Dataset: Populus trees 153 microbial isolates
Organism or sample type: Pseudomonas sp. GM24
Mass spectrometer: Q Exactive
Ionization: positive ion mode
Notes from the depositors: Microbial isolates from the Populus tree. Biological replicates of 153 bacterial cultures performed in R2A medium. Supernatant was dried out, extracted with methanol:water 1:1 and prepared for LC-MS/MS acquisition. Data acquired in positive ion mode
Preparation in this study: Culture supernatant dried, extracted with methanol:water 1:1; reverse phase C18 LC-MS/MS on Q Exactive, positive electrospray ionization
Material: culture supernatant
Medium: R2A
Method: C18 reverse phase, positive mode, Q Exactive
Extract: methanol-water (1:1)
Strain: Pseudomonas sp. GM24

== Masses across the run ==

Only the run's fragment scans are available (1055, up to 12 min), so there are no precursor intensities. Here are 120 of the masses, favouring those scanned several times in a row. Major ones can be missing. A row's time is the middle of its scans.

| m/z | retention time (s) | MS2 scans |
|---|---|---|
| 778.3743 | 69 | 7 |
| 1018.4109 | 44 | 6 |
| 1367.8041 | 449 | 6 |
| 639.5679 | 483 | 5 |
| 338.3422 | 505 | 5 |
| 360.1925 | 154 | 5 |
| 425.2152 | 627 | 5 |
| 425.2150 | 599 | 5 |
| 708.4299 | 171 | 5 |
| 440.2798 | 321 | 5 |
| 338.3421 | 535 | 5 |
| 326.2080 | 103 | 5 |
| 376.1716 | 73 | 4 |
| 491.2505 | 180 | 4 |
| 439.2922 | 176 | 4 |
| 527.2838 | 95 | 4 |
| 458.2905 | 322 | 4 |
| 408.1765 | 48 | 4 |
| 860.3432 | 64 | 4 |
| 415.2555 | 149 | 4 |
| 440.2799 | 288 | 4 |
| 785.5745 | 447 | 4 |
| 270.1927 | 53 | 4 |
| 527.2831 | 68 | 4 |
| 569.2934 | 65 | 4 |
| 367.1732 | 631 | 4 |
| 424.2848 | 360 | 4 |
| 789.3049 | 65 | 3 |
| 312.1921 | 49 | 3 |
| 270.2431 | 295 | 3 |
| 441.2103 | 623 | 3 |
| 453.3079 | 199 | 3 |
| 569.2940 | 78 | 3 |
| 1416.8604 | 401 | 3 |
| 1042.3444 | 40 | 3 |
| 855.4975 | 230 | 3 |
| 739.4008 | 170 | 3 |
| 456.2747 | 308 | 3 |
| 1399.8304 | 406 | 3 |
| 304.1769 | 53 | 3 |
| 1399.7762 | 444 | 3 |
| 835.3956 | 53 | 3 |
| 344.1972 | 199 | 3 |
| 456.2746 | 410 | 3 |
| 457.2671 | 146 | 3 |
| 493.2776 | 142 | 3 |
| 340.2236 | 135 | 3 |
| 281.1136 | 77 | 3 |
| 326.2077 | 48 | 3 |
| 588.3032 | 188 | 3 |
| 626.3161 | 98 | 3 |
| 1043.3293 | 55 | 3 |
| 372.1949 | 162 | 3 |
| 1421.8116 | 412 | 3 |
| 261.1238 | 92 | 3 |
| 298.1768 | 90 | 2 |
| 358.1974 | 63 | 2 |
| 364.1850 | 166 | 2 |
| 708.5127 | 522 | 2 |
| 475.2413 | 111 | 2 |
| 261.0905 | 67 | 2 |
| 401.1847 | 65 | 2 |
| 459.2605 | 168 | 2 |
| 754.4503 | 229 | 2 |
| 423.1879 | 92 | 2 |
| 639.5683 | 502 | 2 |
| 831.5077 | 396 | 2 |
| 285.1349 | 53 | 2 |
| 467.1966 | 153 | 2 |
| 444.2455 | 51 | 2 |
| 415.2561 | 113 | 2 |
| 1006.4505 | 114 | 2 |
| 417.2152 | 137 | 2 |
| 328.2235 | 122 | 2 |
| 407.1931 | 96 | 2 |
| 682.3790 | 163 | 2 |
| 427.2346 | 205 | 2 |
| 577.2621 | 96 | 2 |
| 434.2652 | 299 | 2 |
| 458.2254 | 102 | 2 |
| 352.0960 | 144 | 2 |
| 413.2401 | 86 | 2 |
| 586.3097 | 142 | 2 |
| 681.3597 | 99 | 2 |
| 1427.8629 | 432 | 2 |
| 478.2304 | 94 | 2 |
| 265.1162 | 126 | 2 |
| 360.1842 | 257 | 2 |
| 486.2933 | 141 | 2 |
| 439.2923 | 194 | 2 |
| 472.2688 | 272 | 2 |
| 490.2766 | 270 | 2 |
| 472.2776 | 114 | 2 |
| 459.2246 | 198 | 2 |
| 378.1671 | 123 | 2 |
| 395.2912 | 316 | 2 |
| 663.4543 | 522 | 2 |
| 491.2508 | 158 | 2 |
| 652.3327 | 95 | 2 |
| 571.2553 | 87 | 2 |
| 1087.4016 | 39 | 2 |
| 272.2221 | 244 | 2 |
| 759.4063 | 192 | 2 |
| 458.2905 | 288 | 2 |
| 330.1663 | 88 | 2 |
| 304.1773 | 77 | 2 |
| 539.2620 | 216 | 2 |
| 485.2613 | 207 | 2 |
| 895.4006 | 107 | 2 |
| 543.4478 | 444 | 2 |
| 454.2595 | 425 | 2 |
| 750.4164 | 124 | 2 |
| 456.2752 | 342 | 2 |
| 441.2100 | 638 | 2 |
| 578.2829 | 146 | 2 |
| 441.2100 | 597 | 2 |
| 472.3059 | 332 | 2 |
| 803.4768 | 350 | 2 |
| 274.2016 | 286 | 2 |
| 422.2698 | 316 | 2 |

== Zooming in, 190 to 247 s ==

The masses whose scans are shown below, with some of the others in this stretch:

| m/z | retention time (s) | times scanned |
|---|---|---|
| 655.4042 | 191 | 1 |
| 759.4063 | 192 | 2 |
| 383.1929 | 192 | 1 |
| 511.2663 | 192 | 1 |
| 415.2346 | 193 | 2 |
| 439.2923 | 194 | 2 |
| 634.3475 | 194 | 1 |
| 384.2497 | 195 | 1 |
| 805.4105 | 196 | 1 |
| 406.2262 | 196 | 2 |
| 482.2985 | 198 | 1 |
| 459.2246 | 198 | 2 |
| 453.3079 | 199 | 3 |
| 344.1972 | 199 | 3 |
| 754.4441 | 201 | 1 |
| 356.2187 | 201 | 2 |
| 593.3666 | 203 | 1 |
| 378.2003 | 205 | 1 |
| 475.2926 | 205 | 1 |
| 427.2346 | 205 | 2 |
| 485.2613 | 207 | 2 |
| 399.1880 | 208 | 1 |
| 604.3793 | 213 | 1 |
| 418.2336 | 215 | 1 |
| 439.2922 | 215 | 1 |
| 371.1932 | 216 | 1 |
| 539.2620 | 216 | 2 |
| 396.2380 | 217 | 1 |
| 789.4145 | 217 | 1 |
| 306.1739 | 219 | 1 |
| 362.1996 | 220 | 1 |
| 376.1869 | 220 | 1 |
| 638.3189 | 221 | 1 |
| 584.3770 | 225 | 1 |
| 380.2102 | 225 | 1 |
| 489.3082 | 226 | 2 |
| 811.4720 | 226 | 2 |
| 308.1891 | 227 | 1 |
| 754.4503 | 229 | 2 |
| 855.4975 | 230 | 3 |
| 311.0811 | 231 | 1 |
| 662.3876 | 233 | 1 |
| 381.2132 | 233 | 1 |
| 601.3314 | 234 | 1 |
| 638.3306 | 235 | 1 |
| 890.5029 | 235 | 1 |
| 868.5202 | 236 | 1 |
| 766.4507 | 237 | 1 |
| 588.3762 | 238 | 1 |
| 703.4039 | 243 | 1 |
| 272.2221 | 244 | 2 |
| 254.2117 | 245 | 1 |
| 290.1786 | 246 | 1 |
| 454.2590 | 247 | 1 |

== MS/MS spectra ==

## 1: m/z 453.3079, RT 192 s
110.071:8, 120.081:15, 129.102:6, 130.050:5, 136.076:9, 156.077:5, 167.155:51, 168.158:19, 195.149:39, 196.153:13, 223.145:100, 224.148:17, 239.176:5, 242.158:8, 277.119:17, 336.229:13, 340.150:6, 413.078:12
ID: Best ion formula, uncertain: C23H41N4O5+.
Peaks: 110.071 C5H8N3+; 120.081 C8H10N+; 129.102 C6H13N2O+; 130.050 C5H8NO3+; 136.076 C8H10NO+; 156.077 C6H10N3O2+; 167.155 C10H19N2+; 195.149 C11H19N2O+; 223.145 C12H19N2O2+; 239.176 C13H23N2O2+; 336.229 C18H30N3O3+

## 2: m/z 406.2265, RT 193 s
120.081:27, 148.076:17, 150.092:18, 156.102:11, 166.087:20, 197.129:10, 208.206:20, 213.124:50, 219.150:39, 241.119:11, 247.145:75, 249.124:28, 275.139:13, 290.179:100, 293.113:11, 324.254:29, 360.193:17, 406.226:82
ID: Small ions: 166.087 C9H12NO2+, 156.102 C8H14NO2+, 150.092 C9H12NO+, 120.081 C8H10N+. Commonly read as 120.081 (phenylalanine immonium), though other structures fit.

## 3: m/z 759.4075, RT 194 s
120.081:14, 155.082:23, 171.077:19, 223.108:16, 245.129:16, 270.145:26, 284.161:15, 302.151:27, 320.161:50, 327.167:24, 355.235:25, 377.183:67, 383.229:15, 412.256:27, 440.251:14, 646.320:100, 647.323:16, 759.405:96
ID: Small ions: 171.077 C7H11N2O3+, 155.082 C7H11N2O2+, 120.081 C8H10N+.

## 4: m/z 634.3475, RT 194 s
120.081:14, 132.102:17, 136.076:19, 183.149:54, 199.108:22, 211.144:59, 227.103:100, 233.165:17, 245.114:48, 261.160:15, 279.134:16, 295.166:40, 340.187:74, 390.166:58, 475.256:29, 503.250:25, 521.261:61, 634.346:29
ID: Tentatively CCC(C)C(NC(=O)C(Cc1ccc(O)cc1)NC(=O)C(CC(C)C)NC(=O)C1CCCN1C(=O)C(N)CCC(=O)O)C(=O)O or a related isomer (C31H47N5O9, [M+H]+). Likely class: Polypeptides.
Peaks: 120.081 C8H10N+; 132.102 C6H14NO2+; 136.076 C8H10NO+; 183.149 C10H19N2O+; 199.108 C9H15N2O3+; 211.144 C11H19N2O2+; 227.103 C10H15N2O4+; 233.165 C14H21N2O+; 245.114 C10H17N2O5+; 261.160 C15H21N2O2+; 279.134 C14H19N2O4+; 295.166 C15H23N2O4+; 340.187 C16H26N3O5+; 390.166 C19H24N3O6+; 475.256 C24H35N4O6+; 503.250 C25H35N4O7+; 521.261 C25H37N4O8+; 634.346 C31H48N5O9+ precursor

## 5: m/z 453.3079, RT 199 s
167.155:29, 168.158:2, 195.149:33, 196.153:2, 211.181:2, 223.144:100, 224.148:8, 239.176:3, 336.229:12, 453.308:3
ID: Likely formula C23H40N4O5 ([M+H]+, ion C23H41N4O5+).
Peaks: 167.155 C10H19N2+; 195.149 C11H19N2O+; 223.144 C12H19N2O2+; 336.229 C18H30N3O3+; 453.308 C23H41N4O5+ precursor

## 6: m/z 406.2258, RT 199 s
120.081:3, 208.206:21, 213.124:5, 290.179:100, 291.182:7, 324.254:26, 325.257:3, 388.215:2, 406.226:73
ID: Candidate ion formulas, none certain: C21H33N3O3P+ 0.08.

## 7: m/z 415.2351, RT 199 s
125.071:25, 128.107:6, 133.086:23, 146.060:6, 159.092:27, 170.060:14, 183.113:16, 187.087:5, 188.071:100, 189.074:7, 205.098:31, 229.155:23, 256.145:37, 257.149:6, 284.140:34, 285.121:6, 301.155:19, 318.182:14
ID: Tentatively CCC(C)C(NC(=O)C(Cc1c[nH]c2ccccc12)NC(=O)C1CCCN1)C(=O)O or a related isomer (C22H30N4O4, [M+H]+). Likely class: Carboxylic acids and derivatives.
Peaks: 125.071 C6H9N2O+; 128.107 C7H14NO+; 146.060 C9H8NO+; 159.092 C10H11N2+; 170.060 C11H8NO+; 183.113 C9H15N2O2+; 187.087 C11H11N2O+; 188.071 C11H10NO2+; 205.098 C11H13N2O2+; 229.155 C11H21N2O3+; 256.145 C15H18N3O+; 284.140 C16H18N3O2+; 301.155 C17H21N2O3+; 318.182 C17H24N3O3+

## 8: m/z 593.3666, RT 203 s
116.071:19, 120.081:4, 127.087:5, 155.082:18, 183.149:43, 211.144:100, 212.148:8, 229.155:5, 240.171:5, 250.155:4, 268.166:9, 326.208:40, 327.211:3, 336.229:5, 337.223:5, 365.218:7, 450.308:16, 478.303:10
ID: Candidate ion formulas, none certain: C29H49N6O7+ 0.63. Top candidate: [M+H]+ of C29H48N6O7. If C29H49N6O7+: fragments: 478.303 C24H40N5O5+, 450.308 C23H40N5O4+, 365.218 C18H29N4O4+, 336.229 C18H30N3O3+, 326.208 C16H28N3O4+, 268.166 C13H22N3O3+, 250.155 C13H20N3O2+, 240.171 C12H22N3O2+, 229.155 C11H21N2O3+, 211.144 C11H19N2O2+, 183.149 C10H19N2O+, 155.082 C7H11N2O2+, 127.087 C6H11N2O+, 116.071 C5H10NO2+.

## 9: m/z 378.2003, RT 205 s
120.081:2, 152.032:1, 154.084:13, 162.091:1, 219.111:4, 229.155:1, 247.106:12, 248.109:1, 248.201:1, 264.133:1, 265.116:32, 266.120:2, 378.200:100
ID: Likely formula C17H29N3O5 ([M+Na]+, ion C17H29N3NaO5+).
Peaks: 120.081 C8H10N+; 154.084 C6H13NNaO2+; 162.091 C10H12NO+; 219.111 C10H16N2NaO2+; 247.106 C11H16N2NaO3+; 265.116 C11H18N2NaO4+; 378.200 C17H29N3NaO5+ precursor
Structure candidates for C17H29N3O5 [M+Na]+, most likely first: 5% CC(C)CC(NC(=O)C(CC(C)C)NC(=O)C1CCC(=O)N1)C(=O)O (in silico); 4% CCC(C)C(NC(=O)C1CCC(=O)N1)C(=O)NC(CC(C)C)C(=O)O (in silico); 3% CCC(C)C(NC(=O)C(NC(=O)C1CCC(=O)N1)C(C)CC)C(=O)O (in silico); 3% CCC(C)C(NC(=O)C(CC(C)C)NC(=O)C1CCC(=O)N1)C(=O)O (in silico); 85% other

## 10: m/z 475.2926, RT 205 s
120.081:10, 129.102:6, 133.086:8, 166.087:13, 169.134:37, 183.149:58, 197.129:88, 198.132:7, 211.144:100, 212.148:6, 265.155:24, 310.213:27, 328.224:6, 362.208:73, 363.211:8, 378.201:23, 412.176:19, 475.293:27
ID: Likely formula C25H38N4O5 ([M+H]+, ion C25H39N4O5+). Likely class: Polypeptides. This scan alone may not settle the call.
Peaks: 120.081 C8H10N+; 129.102 C6H13N2O+; 166.087 C9H12NO2+; 169.134 C9H17N2O+; 183.149 C10H19N2O+; 197.129 C10H17N2O2+; 211.144 C11H19N2O2+; 265.155 C14H21N2O3+; 310.213 C16H28N3O3+; 328.224 C16H30N3O4+; 362.208 C19H28N3O4+; 475.293 C25H39N4O5+ precursor
Structure candidates for C25H38N4O5 [M+H]+, most likely first: 7% CC(C)CC(N)C(=O)N1CCCC1C(=O)NC(C(=O)NC(Cc1ccccc1)C(=O)O)C(C)C (in silico); 7% CCC(C)C(N)C(=O)N1CCCC1C(=O)NC(C(=O)NC(Cc1ccccc1)C(=O)O)C(C)C (in silico); 86% other

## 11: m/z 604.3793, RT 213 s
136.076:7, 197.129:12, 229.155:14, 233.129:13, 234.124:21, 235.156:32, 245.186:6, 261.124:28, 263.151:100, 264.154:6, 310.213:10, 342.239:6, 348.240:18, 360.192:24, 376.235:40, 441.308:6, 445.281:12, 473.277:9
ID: Small ions: 136.076 C8H10NO+.

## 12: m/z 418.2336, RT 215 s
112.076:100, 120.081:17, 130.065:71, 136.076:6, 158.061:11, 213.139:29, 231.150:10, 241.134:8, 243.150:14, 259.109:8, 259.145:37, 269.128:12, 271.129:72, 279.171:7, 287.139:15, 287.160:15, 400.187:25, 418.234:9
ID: Likely formula C22H31N3O5 ([M+H]+, ion C22H32N3O5+).
Peaks: 112.076 C6H10NO+; 120.081 C8H10N+; 130.065 C9H8N+; 136.076 C8H10NO+; 158.061 C10H8NO+; 213.139 C14H17N2+; 231.150 C14H19N2O+; 241.134 C15H17N2O+; 243.150 C15H19N2O+; 259.145 C15H19N2O2+; 269.128 C16H17N2O2+; 271.129 C12H19N2O5+; 279.171 C15H23N2O3+; 287.139 C16H19N2O3+; 287.160 C13H23N2O5+; 418.234 C22H32N3O5+ precursor

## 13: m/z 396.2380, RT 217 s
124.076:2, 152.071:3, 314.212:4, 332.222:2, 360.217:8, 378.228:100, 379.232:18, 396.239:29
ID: Likely formula C21H33NO6 ([M+H]+, ion C21H34NO6+).
Peaks: 314.212 C20H28NO2+; 360.217 C21H30NO4+; 378.228 C21H32NO5+; 396.239 C21H34NO6+ precursor

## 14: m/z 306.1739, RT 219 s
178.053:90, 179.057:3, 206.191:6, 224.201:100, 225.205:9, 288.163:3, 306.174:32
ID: Best ion formula, uncertain: C14H28NO4S+.
Peaks: 178.053 C6H12NO3S+; 206.191 C14H24N+; 224.201 C14H26NO+; 306.174 C14H28NO4S+ precursor

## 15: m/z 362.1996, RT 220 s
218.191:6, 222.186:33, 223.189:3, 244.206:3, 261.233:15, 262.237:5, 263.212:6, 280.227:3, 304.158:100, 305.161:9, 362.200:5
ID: Candidate ion formulas, none certain: C20H29ClN3O+ 0.40.

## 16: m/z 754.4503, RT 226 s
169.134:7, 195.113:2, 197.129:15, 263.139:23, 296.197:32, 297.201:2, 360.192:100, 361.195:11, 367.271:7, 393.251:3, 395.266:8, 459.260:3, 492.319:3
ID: Likely formula C39H59N7O8 ([M+H]+, ion C39H60N7O8+). Likely class: Polypeptides.
Peaks: 169.134 C9H17N2O+; 197.129 C10H17N2O2+; 263.139 C14H19N2O3+; 296.197 C15H26N3O3+
Structure candidates for C39H59N7O8 [M+H]+, most likely first: 12% CC(C)C(N)C(=O)N1CCCC1C(=O)NC(C(=O)NC(C(=O)N1CCCC1C(=O)N1CCCC1C(=O)NC(Cc1ccccc1)C(=O)O)C(C)C)C(C)C (in silico); 88% other

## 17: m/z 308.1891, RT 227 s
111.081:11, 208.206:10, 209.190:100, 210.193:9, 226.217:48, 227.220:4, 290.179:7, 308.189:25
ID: Likely formula C14H29NO4S ([M+H]+, ion C14H30NO4S+).
Peaks: 111.081 C7H11O+; 208.206 C14H26N+; 209.190 C14H25O+; 226.217 C14H28NO+; 290.179 C14H28NO3S+; 308.189 C14H30NO4S+ precursor

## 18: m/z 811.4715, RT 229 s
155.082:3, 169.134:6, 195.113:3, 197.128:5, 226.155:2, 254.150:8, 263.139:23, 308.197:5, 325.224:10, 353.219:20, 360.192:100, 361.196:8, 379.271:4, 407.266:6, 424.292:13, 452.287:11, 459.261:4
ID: Best ion formula, uncertain: C41H63N8O9+.
Peaks: 169.134 C9H17N2O+; 197.128 C10H17N2O2+; 254.150 C12H20N3O3+; 263.139 C14H19N2O3+; 308.197 C16H26N3O3+; 325.224 C16H29N4O3+

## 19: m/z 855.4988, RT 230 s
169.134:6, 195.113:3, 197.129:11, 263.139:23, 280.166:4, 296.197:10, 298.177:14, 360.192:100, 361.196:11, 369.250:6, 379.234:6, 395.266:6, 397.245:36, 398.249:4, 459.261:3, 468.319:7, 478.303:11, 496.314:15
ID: Tentatively CC(C)C(NC(=O)C(NC(=O)C1CCCN1C(=O)C(N)C(C)O)C(C)C)C(=O)NC(C(=O)N1CCCC1C(=O)N1CCCC1C(=O)NC(Cc1ccccc1)C(=O)O)C(C)C or a related isomer (C43H66N8O10, [M+H]+).
Peaks: 169.134 C9H17N2O+; 197.129 C10H17N2O2+; 263.139 C14H19N2O3+; 296.197 C15H26N3O3+; 298.177 C14H24N3O4+

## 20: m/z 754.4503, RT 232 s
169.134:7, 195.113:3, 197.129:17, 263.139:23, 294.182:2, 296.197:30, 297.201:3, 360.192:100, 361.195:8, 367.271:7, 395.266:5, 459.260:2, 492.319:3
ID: Ion formula C39H60N7O8+; adduct and structure open. Likely class: Polypeptides.
Peaks: 169.134 C9H17N2O+; 197.129 C10H17N2O2+; 263.139 C14H19N2O3+; 296.197 C15H26N3O3+; 367.271 C19H35N4O3+

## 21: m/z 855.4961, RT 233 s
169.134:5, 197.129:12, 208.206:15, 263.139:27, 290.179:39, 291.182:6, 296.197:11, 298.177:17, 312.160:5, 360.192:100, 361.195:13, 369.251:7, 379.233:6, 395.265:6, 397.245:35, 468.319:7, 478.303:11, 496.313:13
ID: Tentatively CC(C)C(NC(=O)C(NC(=O)C1CCCN1C(=O)C(N)C(C)O)C(C)C)C(=O)NC(C(=O)N1CCCC1C(=O)N1CCCC1C(=O)NC(Cc1ccccc1)C(=O)O)C(C)C or a related isomer (C43H66N8O10, [M+H]+). Likely class: Polypeptides.
Peaks: 169.134 C9H17N2O+; 197.129 C10H17N2O2+; 208.206 C14H26N+; 263.139 C14H19N2O3+; 290.179 C20H22N2+•; 296.197 C15H26N3O3+; 298.177 C14H24N3O4+; 312.160 C19H22NO3+; 360.192 C19H26N3O4+

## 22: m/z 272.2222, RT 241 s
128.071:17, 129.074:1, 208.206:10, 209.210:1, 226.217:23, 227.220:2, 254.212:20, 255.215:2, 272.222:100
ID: Likely formula C15H29NO3 ([M+H]+, ion C15H30NO3+). Likely class: Carboxylic acids and derivatives.
Peaks: 128.071 C6H10NO2+; 208.206 C14H26N+; 226.217 C14H28NO+; 254.212 C15H28NO2+; 272.222 C15H30NO3+ precursor

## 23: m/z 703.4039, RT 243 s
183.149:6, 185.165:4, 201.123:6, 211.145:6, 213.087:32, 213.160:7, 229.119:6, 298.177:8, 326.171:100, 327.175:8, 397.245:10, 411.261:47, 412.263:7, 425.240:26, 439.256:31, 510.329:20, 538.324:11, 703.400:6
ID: Likely formula C35H54N6O9 ([M+H]+, ion C35H55N6O9+).
Peaks: 183.149 C10H19N2O+; 185.165 C10H21N2O+; 201.123 C9H17N2O3+; 211.145 C11H19N2O2+; 213.087 C9H13N2O4+; 213.160 C11H21N2O2+; 229.119 C10H17N2O4+; 298.177 C14H24N3O4+; 326.171 C15H24N3O5+; 397.245 C19H33N4O5+; 425.240 C20H33N4O6+; 439.256 C21H35N4O6+; 510.329 C25H44N5O6+; 538.324 C26H44N5O7+; 703.400 C35H55N6O9+ precursor

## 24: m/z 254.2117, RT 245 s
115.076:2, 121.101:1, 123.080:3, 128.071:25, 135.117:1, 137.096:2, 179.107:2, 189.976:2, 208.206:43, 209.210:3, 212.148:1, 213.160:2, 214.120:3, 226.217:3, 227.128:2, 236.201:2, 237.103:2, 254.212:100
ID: Comes out with scan 22, and together they fit one molecule, C15H29NO3, as [M+H]+ there and [M+H-H2O]+ here. That would make the ion C15H28NO2+.
Peaks: 115.076 C6H11O2+; 123.080 C8H11O+; 128.071 C6H10NO2+; 137.096 C9H13O+; 208.206 C14H26N+; 226.217 C14H28NO+; 236.201 C15H26NO+; 254.212 C15H28NO2+ precursor

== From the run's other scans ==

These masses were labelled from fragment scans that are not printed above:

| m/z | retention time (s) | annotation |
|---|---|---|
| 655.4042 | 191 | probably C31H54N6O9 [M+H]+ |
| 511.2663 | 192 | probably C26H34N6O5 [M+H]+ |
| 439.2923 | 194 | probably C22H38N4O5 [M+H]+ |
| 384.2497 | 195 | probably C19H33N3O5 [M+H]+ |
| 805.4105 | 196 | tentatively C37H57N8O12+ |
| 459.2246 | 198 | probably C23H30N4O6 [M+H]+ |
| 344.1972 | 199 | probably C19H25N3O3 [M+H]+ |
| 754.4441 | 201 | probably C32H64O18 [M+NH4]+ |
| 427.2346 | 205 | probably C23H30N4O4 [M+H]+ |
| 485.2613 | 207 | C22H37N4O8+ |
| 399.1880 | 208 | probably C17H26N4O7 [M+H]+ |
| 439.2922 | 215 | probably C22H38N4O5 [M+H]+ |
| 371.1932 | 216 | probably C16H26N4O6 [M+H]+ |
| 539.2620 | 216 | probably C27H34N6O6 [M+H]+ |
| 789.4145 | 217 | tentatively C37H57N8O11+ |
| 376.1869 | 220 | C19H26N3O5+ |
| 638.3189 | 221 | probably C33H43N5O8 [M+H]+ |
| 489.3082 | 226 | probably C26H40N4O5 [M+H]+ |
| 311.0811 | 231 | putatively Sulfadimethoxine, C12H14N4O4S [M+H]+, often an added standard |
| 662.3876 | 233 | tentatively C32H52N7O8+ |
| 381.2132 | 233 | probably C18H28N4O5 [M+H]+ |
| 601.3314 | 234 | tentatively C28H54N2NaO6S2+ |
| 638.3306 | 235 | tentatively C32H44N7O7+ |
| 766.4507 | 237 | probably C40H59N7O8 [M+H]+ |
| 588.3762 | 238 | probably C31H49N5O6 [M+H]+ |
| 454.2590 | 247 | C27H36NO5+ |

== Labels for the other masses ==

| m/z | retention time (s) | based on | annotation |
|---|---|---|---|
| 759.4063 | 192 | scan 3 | unknown |
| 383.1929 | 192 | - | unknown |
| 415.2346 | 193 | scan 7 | tentatively CCC(C)C(NC(=O)C(Cc1c[nH]c2ccccc12)NC(=O)C1CCCN1)C(=O)O or an isomer, C22H30N4O4 [M+H]+ |
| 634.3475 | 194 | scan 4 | tentatively CCC(C)C(NC(=O)C(Cc1ccc(O)cc1)NC(=O)C(CC(C)C)NC(=O)C1CCCN1C(=O)C(N)CCC(=O)O)C(=O)O or an isomer, C31H47N5O9 [M+H]+ |
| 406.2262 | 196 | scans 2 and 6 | unknown |
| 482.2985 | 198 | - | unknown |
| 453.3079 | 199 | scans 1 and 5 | probably C23H40N4O5 [M+H]+ |
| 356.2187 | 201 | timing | probably [M+H]+ of the molecule that gives 378.2003 (C17H29N3O5) |
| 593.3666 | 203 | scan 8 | unknown |
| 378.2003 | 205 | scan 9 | probably C17H29N3O5 [M+Na]+ |
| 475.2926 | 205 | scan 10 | probably C25H38N4O5 [M+H]+ |
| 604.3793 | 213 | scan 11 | unknown |
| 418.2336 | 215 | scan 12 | probably C22H31N3O5 [M+H]+ |
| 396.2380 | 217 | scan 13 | probably C21H33NO6 [M+H]+ |
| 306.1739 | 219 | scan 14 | tentatively C14H28NO4S+ |
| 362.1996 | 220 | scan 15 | unknown |
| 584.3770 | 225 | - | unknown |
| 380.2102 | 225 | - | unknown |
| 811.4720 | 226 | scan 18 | tentatively C41H63N8O9+ |
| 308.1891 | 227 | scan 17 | probably C14H29NO4S [M+H]+ |
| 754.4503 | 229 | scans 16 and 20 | probably C39H59N7O8 [M+H]+ |
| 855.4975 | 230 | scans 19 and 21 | tentatively CC(C)C(NC(=O)C(NC(=O)C1CCCN1C(=O)C(N)C(C)O)C(C)C)C(=O)NC(C(=O)N1CCCC1C(=O)N1CCCC1C(=O)NC(Cc1ccccc1)C(=O)O)C(C)C or an isomer, C43H66N8O10 [M+H]+ |
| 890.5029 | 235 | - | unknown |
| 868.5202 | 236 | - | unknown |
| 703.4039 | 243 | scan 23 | probably C35H54N6O9 [M+H]+ |
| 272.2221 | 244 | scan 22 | probably C15H29NO3 [M+H]+ |
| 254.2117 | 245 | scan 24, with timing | probably [M+H-H2O]+ of the molecule that gives 272.2221 (C15H29NO3) |
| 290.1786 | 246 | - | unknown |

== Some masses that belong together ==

- At 205 s, 2 masses probably come from one molecule, C17H29N3O5: 378.2003 [M+Na]+ and 356.2187 [M+H]+.
- At 244 s, 2 masses probably come from one molecule, C15H29NO3: 272.2221 [M+H]+ and 254.2117 [M+H-H2O]+.